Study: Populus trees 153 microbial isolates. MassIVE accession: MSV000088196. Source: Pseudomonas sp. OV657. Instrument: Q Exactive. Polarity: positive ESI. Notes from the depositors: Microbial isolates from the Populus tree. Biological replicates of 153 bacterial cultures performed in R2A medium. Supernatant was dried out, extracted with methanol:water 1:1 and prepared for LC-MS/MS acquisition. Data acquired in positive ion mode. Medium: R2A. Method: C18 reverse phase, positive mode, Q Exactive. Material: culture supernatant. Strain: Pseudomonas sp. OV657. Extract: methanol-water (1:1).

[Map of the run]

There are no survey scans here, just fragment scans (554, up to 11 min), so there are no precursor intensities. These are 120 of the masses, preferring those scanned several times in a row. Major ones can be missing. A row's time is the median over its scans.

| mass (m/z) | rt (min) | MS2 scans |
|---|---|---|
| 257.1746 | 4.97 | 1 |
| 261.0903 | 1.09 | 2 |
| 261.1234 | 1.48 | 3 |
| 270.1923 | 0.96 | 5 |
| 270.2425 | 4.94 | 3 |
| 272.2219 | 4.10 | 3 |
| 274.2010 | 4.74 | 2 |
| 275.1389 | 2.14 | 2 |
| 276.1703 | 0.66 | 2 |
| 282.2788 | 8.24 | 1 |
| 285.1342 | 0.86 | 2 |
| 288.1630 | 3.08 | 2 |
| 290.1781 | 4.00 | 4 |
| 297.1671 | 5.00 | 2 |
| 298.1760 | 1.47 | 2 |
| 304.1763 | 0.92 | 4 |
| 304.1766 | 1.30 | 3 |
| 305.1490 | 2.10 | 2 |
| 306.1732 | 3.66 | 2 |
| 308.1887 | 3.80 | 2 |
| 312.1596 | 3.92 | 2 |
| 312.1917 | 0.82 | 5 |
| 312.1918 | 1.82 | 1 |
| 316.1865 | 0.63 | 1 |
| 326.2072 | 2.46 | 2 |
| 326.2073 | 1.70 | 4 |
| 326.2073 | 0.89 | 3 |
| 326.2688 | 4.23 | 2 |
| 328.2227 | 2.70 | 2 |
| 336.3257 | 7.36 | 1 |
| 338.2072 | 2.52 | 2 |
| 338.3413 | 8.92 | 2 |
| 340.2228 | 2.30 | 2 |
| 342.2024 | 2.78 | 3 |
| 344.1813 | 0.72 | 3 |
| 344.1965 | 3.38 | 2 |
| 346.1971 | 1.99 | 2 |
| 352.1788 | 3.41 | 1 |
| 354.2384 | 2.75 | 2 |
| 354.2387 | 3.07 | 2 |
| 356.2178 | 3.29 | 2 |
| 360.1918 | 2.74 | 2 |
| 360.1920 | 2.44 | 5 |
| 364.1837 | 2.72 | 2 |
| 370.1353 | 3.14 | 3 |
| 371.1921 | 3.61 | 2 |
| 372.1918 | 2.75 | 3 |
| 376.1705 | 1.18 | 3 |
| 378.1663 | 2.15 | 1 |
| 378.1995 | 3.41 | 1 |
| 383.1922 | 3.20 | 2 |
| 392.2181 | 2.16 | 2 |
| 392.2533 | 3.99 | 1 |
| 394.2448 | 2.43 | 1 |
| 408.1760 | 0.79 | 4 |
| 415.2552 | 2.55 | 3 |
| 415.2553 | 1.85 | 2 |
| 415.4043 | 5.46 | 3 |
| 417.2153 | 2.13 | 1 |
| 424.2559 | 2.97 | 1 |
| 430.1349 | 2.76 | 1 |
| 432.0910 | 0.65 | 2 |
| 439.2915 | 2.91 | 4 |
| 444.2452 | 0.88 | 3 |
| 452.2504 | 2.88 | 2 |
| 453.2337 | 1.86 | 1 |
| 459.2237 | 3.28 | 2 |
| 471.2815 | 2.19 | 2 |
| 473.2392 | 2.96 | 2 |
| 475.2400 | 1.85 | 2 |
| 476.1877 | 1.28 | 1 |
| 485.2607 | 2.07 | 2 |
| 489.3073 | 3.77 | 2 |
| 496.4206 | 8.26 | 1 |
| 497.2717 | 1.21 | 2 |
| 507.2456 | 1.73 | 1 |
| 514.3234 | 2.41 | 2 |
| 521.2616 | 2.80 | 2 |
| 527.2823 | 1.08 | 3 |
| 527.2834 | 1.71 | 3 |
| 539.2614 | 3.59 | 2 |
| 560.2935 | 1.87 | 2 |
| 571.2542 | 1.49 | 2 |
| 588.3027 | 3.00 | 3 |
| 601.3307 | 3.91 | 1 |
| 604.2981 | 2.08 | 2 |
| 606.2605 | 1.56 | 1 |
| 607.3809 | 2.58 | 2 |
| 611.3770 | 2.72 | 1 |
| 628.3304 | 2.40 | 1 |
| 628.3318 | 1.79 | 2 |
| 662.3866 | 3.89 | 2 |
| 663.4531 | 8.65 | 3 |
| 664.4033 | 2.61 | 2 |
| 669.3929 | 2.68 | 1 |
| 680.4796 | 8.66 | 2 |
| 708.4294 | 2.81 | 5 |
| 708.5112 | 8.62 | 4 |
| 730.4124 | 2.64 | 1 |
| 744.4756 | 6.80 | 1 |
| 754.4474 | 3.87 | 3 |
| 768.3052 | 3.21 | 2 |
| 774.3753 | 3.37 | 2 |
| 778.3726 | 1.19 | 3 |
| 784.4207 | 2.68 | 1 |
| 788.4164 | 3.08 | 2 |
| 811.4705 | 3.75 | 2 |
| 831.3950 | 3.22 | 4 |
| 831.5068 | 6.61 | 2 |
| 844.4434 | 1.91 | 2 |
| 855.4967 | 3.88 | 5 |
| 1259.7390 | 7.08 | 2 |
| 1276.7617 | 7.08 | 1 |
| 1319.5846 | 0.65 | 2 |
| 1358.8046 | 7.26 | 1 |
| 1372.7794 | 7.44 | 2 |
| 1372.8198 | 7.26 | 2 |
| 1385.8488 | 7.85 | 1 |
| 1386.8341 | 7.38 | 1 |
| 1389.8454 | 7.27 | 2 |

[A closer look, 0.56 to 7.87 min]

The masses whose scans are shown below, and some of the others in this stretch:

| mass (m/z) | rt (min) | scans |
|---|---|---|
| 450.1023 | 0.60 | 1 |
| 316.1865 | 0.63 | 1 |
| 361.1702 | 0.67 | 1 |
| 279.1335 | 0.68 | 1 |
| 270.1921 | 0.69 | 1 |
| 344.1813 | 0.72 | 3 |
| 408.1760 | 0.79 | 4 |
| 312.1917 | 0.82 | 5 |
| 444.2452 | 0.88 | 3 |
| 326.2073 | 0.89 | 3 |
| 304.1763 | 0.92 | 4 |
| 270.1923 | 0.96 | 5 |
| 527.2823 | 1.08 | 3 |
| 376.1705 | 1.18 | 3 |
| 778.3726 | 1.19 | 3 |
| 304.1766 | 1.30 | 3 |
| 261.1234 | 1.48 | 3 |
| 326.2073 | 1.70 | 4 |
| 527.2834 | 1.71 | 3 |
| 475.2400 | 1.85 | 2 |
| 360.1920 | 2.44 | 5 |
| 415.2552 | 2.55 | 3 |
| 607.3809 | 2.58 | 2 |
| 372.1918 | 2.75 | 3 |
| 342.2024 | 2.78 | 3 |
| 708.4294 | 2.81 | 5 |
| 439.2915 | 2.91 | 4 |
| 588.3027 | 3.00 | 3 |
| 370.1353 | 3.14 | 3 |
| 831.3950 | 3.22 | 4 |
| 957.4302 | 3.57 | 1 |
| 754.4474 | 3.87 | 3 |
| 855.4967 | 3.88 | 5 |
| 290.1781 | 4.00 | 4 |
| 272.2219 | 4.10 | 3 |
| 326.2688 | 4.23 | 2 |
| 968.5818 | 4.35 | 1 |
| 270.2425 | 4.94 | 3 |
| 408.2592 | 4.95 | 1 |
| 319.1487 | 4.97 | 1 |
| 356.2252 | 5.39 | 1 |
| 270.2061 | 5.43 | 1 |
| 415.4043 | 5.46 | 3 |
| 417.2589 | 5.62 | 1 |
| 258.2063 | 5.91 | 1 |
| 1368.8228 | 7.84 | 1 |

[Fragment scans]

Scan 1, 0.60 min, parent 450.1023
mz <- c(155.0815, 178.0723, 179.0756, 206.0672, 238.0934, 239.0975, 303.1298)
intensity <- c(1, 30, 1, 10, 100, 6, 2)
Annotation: Composition C14H21N5O10P+; not identified further. (p = 0.94). Likely class: Purine nucleotides.
Peaks:
  238.0934: C9H12N5O3+
  206.0672: C8H8N5O2+
  178.0723: C7H8N5O+

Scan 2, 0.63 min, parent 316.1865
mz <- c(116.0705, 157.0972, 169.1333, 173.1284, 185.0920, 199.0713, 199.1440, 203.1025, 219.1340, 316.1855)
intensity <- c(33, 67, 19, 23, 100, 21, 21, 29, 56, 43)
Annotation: Ion C14H26N3O5+, likely [M+H]+ of C14H25N3O5; structure open. (p = 0.99).
Peaks:
  316.1855: C14H26N3O5+ precursor
  219.1340: C9H19N2O4+ (loss of C5H7NO)
  203.1025: C8H15N2O4+
  199.1440: C10H19N2O2+
  199.0713: C8H11N2O4+
  185.0920: C8H13N2O3+
  173.1284: C8H17N2O2+
  169.1333: C9H17N2O+
  157.0972: C7H13N2O2+
  116.0705: C5H10NO2+

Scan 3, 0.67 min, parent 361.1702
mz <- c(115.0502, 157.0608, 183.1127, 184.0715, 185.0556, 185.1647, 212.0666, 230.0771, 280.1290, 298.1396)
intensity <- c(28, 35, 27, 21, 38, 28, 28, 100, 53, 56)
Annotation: Ion C14H25N4O7+, likely [M+H]+ of C14H24N4O7; structure open. (p = 0.99).
Peaks:
  298.1396: C13H20N3O5+ (loss of CH5NO2)
  280.1290: C13H18N3O4+
  230.0771: C8H12N3O5+
  212.0666: C8H10N3O4+
  185.1647: C10H21N2O+
  185.0556: C7H9N2O4+
  184.0715: C7H10N3O3+
  183.1127: C9H15N2O2+
  157.0608: C6H9N2O3+
  115.0502: C4H7N2O2+

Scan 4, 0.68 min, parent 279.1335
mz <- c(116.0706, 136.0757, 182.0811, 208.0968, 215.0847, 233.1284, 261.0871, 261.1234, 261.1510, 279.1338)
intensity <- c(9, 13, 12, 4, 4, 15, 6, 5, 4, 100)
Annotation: Ion C14H19N2O4+, likely [M+H]+ of C14H18N2O4; structure open. (p = 0.98). Likely class: Carboxylic acids and derivatives.
Ranked candidates for C14H18N2O4 [M+H]+:
  prolyltyrosine, O=C(O)C(Cc1ccc(O)cc1)NC(=O)C1CCCN1 43%
  other 57%
Peaks:
  279.1338: C14H19N2O4+ precursor
  261.1234: C14H17N2O3+ (loss of H2O)
  233.1284: C13H17N2O2+ (loss of CH2O2)
  208.0968: C11H14NO3+ (loss of C3H5NO)
  182.0811: C9H12NO3+ (loss of C5H7NO)
  136.0757: C8H10NO+
  116.0706: C5H10NO2+

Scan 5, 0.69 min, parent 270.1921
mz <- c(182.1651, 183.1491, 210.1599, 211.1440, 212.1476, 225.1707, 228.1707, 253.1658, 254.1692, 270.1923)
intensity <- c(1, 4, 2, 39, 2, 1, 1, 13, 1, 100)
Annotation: Ion C12H24N5O2+, likely [M+H]+ of C12H23N5O2; structure open. (p = 0.99). Likely class: Carboxylic acids and derivatives.
Ranked candidates for C12H23N5O2 [M+H]+:
  cyclo(L-Leu-Arg), CC(C)CC1NC(=O)C(CCCNC(=N)N)NC1=O 42%
  CCC(C)C1NC(=O)C(CCCNC(=N)N)NC1=O (in silico) 4%
  other 54%
Peaks:
  270.1923: C12H24N5O2+ precursor
  253.1658: C12H21N4O2+ (loss of NH3)
  211.1440: C11H19N2O2+ (loss of CH5N3)
  210.1599: C11H20N3O+ (loss of CH4N2O)
  183.1491: C10H19N2O+ (loss of C2H5N3O)

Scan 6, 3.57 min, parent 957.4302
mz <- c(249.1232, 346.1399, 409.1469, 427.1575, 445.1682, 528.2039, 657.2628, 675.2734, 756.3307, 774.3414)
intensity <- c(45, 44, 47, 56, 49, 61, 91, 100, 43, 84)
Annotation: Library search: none. Formula: undetermined.

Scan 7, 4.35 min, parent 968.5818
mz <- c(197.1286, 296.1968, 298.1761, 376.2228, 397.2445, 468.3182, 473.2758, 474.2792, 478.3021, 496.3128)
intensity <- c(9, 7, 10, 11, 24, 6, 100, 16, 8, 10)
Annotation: [M+H]+ of C49H77N9O11; a weak lead is CC(C)CC(NC(=O)C(Cc1ccccc1)NC(=O)C1CCCN1C(=O)C1CCCN1C(=O)C(NC(=O)C(NC(=O)C(NC(=O)C1CCCN1C(=O)C(N)C(C)O)C(C)C)C(C)C)C(C)C)C(=O)O or something close to it. (p = 0.50). Likely class: Polypeptides.
Ranked candidates for C49H77N9O11 [M+H]+:
  CC(C)CC(NC(=O)C(Cc1ccccc1)NC(=O)C1CCCN1C(=O)C1CCCN1C(=O)C(NC(=O)C(NC(=O)C(NC(=O)C1CCCN1C(=O)C(N)C(C)O)C(C)C)C(C)C)C(C)C)C(=O)O 38%
  other 62%
Peaks:
  376.2228: C20H30N3O4+
  298.1761: C14H24N3O4+
  296.1968: C15H26N3O3+
  197.1286: C10H17N2O2+

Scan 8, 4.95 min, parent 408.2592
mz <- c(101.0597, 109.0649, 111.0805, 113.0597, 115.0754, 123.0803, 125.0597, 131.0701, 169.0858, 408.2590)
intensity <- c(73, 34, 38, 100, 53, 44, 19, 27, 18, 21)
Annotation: Ion C19H38NO8+, likely [M+NH4]+ of C19H34O8; structure open. (p = 0.76).
Peaks:
  408.2590: C19H38NO8+ precursor
  169.0858: C9H13O3+
  131.0701: C6H11O3+
  125.0597: C7H9O2+
  123.0803: C8H11O+
  115.0754: C6H11O2+
  113.0597: C6H9O2+
  111.0805: C7H11O+
  109.0649: C7H9O+
  101.0597: C5H9O2+

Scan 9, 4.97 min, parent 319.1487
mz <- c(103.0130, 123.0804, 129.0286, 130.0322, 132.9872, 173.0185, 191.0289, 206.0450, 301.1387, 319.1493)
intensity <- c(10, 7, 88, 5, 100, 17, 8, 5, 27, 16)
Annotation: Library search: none. Formula: undetermined. Mass differences fit H2O to 301.1387. Low-mass fragments fit 123.0804 C8H11O+.

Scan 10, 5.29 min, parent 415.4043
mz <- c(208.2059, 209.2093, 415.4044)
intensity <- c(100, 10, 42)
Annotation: Ion formula probably C28H51N2+. (p = 0.64).
Peaks:
  415.4044: C28H51N2+ precursor
  208.2059: C14H26N+

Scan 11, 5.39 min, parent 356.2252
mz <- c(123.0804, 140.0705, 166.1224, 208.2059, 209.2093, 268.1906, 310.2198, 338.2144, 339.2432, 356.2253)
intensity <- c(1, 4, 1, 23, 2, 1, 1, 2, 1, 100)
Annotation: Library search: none. Formula candidates: C19H34NO3S+ 0.89. If right, neutral C19H33NO3S, [M+H]+. Assuming C19H34NO3S+: fragments: 338.2144 C19H32NO2S+, 310.2198 C18H32NOS+, 268.1906 C15H26NO3+, 208.2059 C14H26N+, 140.0705 C7H10NO2+.

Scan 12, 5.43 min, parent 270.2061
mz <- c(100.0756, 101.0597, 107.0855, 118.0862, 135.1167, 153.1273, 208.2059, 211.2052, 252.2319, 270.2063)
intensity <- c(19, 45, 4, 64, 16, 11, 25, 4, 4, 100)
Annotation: Ion C15H28NO3+, likely [M+H]+ of C15H27NO3; structure open. (p = 0.72).
Peaks:
  270.2063: C15H28NO3+ precursor
  211.2052: C14H27O+ (loss of CHNO2)
  208.2059: C14H26N+ (loss of CH2O3)
  153.1273: C10H17O+
  135.1167: C10H15+
  118.0862: C5H12NO2+
  107.0855: C8H11+
  101.0597: C5H9O2+
  100.0756: C5H10NO+

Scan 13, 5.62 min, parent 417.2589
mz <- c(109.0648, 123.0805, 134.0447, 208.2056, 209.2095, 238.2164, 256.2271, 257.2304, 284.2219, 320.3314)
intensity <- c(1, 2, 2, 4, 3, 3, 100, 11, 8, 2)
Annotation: Ion formula probably C20H37N2O7+. Another ion of the same compound would help confirm this. (p = 0.69).
Peaks:
  284.2219: C16H30NO3+
  256.2271: C15H30NO2+

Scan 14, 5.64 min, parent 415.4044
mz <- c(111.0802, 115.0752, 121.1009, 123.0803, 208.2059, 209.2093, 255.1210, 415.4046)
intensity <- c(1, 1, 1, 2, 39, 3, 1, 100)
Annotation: The ion at 208.2059 would be the monomer if this is a proton-bound dimer. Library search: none. Formula candidates: C28H51N2+ 0.45.

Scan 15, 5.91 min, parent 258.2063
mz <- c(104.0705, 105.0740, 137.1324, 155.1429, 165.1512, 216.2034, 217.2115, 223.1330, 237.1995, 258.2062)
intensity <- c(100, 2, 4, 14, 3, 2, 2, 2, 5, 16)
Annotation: Ion C14H28NO3+, likely [M+H]+ of C14H27NO3; structure open. (p = 0.75).
Peaks:
  258.2062: C14H28NO3+ precursor
  155.1429: C10H19O+
  137.1324: C10H17+
  104.0705: C4H10NO2+

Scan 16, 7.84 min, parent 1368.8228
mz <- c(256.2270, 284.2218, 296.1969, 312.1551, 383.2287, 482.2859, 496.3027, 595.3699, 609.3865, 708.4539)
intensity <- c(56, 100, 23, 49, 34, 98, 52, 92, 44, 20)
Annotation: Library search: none. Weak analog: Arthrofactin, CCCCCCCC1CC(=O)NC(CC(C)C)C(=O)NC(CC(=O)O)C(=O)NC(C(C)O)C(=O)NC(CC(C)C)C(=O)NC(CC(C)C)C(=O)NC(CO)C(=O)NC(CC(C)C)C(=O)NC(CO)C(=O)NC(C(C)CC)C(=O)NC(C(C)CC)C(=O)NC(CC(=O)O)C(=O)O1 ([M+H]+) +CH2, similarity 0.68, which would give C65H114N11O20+. Formula: undetermined.

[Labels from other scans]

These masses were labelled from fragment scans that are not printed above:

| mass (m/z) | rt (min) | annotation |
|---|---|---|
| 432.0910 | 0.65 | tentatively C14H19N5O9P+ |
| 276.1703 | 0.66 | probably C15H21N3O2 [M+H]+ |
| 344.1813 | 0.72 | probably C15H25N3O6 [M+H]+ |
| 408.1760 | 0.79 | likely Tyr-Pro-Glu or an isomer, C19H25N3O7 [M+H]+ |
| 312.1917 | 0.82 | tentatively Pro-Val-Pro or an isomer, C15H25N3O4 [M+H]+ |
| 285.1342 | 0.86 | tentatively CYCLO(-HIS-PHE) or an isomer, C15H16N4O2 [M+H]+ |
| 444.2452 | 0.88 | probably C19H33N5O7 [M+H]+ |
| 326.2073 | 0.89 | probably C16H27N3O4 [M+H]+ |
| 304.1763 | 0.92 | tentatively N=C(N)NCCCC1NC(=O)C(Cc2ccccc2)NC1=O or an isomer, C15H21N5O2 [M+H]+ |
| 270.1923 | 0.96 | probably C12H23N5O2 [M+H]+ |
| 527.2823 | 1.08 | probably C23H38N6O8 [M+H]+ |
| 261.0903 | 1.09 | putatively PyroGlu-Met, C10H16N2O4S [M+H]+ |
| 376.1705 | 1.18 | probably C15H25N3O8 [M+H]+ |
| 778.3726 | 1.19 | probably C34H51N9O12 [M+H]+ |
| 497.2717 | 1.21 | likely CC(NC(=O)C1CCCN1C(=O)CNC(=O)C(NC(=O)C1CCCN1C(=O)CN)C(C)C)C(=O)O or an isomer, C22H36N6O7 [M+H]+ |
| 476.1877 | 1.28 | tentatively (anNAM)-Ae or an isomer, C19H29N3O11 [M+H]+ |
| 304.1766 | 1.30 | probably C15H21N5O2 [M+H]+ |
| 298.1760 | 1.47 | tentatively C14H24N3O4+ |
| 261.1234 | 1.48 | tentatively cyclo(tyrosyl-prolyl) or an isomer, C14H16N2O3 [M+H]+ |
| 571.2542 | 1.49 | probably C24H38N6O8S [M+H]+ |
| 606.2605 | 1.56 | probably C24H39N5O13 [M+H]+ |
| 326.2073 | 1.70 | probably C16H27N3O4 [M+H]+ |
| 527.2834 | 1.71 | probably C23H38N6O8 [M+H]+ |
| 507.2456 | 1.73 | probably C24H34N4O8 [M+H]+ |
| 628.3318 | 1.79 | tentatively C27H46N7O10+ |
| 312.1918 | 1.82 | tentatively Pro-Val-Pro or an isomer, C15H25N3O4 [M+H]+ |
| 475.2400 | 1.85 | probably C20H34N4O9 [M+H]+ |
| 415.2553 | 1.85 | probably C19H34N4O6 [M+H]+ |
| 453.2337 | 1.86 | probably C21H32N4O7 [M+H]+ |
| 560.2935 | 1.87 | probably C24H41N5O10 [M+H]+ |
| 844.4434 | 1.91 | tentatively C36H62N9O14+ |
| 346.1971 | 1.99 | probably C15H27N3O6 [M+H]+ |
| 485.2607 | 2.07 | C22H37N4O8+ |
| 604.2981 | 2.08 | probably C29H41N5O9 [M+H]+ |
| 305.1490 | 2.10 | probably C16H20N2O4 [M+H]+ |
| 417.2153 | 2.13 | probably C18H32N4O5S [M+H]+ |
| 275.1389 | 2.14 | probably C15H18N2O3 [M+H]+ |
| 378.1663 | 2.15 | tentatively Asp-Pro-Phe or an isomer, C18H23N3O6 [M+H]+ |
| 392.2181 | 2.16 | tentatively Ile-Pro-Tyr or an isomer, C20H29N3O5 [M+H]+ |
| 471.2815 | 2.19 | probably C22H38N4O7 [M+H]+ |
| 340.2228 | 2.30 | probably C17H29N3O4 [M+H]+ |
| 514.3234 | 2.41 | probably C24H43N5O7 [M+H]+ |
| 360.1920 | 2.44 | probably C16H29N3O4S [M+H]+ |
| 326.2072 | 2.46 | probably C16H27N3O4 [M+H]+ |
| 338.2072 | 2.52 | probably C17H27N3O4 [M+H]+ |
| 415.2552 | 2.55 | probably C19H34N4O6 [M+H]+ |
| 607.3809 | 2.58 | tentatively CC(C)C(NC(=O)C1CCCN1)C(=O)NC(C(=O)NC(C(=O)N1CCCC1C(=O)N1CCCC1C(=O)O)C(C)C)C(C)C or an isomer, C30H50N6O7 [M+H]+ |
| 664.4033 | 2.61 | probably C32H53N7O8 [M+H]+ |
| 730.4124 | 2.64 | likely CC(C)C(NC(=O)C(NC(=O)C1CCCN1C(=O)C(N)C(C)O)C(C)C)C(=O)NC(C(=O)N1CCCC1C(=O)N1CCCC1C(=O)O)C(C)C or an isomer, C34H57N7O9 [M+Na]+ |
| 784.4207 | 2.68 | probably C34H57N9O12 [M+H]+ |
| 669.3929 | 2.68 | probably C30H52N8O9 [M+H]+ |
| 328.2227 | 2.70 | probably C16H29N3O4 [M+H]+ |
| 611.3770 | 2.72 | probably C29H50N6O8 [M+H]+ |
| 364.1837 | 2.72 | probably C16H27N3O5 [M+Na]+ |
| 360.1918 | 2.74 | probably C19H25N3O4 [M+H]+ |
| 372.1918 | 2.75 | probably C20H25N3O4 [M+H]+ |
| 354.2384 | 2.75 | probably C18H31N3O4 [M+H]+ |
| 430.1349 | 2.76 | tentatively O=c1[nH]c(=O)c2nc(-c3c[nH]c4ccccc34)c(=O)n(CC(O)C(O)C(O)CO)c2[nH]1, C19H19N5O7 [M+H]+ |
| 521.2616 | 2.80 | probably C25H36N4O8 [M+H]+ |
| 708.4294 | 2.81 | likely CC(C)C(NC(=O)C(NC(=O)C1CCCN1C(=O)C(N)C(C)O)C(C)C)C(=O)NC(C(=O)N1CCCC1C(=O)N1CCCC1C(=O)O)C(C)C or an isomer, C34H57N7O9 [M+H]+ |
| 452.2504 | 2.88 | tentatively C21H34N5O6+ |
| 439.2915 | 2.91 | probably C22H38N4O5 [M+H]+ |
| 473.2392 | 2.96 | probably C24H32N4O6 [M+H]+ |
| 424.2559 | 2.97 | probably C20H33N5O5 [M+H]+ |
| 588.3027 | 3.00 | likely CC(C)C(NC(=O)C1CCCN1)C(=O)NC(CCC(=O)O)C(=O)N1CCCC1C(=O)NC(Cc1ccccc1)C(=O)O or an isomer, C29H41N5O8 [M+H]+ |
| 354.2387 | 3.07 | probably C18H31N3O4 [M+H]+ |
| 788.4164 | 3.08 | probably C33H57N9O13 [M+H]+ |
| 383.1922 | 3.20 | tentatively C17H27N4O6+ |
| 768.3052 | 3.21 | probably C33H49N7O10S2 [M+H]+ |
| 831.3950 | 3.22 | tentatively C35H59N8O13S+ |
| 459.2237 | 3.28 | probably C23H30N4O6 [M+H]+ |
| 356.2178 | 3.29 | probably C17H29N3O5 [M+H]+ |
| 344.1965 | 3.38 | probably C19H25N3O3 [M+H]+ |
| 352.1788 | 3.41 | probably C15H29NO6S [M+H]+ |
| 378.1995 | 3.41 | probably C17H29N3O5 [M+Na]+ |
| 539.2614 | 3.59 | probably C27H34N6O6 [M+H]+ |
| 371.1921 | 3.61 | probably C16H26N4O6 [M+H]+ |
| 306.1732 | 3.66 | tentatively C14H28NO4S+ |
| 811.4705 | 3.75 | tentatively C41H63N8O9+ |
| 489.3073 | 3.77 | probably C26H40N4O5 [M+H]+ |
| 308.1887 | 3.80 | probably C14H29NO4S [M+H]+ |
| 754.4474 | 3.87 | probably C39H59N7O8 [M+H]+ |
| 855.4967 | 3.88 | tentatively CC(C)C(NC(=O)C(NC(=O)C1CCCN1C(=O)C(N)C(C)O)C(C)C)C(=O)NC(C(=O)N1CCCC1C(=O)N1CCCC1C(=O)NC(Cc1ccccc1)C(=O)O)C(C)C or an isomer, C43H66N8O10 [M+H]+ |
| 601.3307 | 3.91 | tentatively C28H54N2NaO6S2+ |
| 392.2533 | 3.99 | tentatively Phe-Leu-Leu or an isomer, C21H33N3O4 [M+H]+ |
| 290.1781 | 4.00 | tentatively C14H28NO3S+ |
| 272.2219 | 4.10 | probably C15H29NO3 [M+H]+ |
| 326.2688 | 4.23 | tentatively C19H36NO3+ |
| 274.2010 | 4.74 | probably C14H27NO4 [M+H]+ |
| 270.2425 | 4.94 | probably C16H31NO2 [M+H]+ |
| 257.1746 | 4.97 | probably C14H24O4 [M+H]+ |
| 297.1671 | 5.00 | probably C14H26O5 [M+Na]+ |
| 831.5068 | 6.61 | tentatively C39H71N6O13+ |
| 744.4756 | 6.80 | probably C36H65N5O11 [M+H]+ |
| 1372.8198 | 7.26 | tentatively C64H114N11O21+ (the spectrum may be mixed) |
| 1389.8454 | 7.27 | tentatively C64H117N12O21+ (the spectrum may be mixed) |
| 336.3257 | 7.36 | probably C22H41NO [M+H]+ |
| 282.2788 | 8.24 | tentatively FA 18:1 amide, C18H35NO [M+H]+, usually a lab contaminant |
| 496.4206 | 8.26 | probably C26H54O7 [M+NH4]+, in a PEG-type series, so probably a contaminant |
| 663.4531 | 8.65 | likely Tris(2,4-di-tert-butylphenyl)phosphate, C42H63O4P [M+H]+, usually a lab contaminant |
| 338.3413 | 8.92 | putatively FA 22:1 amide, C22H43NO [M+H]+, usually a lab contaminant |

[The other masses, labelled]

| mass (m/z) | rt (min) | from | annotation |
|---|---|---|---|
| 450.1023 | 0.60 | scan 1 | C14H21N5O10P+ |
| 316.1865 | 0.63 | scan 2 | probably C14H25N3O5 [M+H]+ |
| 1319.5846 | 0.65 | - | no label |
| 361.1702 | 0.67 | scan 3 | probably C14H24N4O7 [M+H]+ |
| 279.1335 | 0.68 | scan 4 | probably C14H18N2O4 [M+H]+ |
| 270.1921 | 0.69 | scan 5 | probably C12H23N5O2 [M+H]+ |
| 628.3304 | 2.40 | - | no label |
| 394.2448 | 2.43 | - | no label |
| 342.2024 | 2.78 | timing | probably [M+H]+ of the molecule that gives 364.1837 (C16H27N3O5) |
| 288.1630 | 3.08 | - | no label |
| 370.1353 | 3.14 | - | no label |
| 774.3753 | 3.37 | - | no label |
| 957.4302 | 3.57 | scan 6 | no label |
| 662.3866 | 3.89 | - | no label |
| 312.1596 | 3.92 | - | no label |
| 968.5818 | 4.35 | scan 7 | tentatively CC(C)CC(NC(=O)C(Cc1ccccc1)NC(=O)C1CCCN1C(=O)C1CCCN1C(=O)C(NC(=O)C(NC(=O)C(NC(=O)C1CCCN1C(=O)C(N)C(C)O)C(C)C)C(C)C)C(C)C)C(=O)O or an isomer, C49H77N9O11 [M+H]+ |
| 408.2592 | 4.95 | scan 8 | probably C19H34O8 [M+NH4]+ |
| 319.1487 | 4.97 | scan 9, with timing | probably [M+2Na-H]+ of the molecule that gives 297.1671 (C14H26O5) |
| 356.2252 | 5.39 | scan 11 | no label |
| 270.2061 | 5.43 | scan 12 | probably C15H27NO3 [M+H]+ |
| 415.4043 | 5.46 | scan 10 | tentatively C28H51N2+ |
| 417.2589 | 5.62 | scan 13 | tentatively C20H37N2O7+ |
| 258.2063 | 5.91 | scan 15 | probably C14H27NO3 [M+H]+ |
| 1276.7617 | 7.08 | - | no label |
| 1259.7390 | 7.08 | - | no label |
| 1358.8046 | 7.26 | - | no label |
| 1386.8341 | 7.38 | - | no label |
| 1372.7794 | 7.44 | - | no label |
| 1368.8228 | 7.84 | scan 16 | no label |
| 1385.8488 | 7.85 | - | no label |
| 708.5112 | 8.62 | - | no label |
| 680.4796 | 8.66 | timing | probably [M+NH4]+ of the molecule that gives 663.4531 (likely Tris(2,4-di-tert-butylphenyl)phosphate), usually a lab contaminant |

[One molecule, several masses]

- At 2.72 min, 2 masses probably come from one molecule, C16H27N3O5: 364.1837 [M+Na]+ and 342.2024 [M+H]+.
- At 5.00 min, 2 masses probably come from one molecule, C14H26O5: 297.1671 [M+Na]+ and 319.1487 [M+2Na-H]+.
- At 8.65 min, 2 masses probably come from one molecule, likely Tris(2,4-di-tert-butylphenyl)phosphate (C42H63O4P), usually a lab contaminant: 663.4531 [M+H]+ and 680.4796 [M+NH4]+.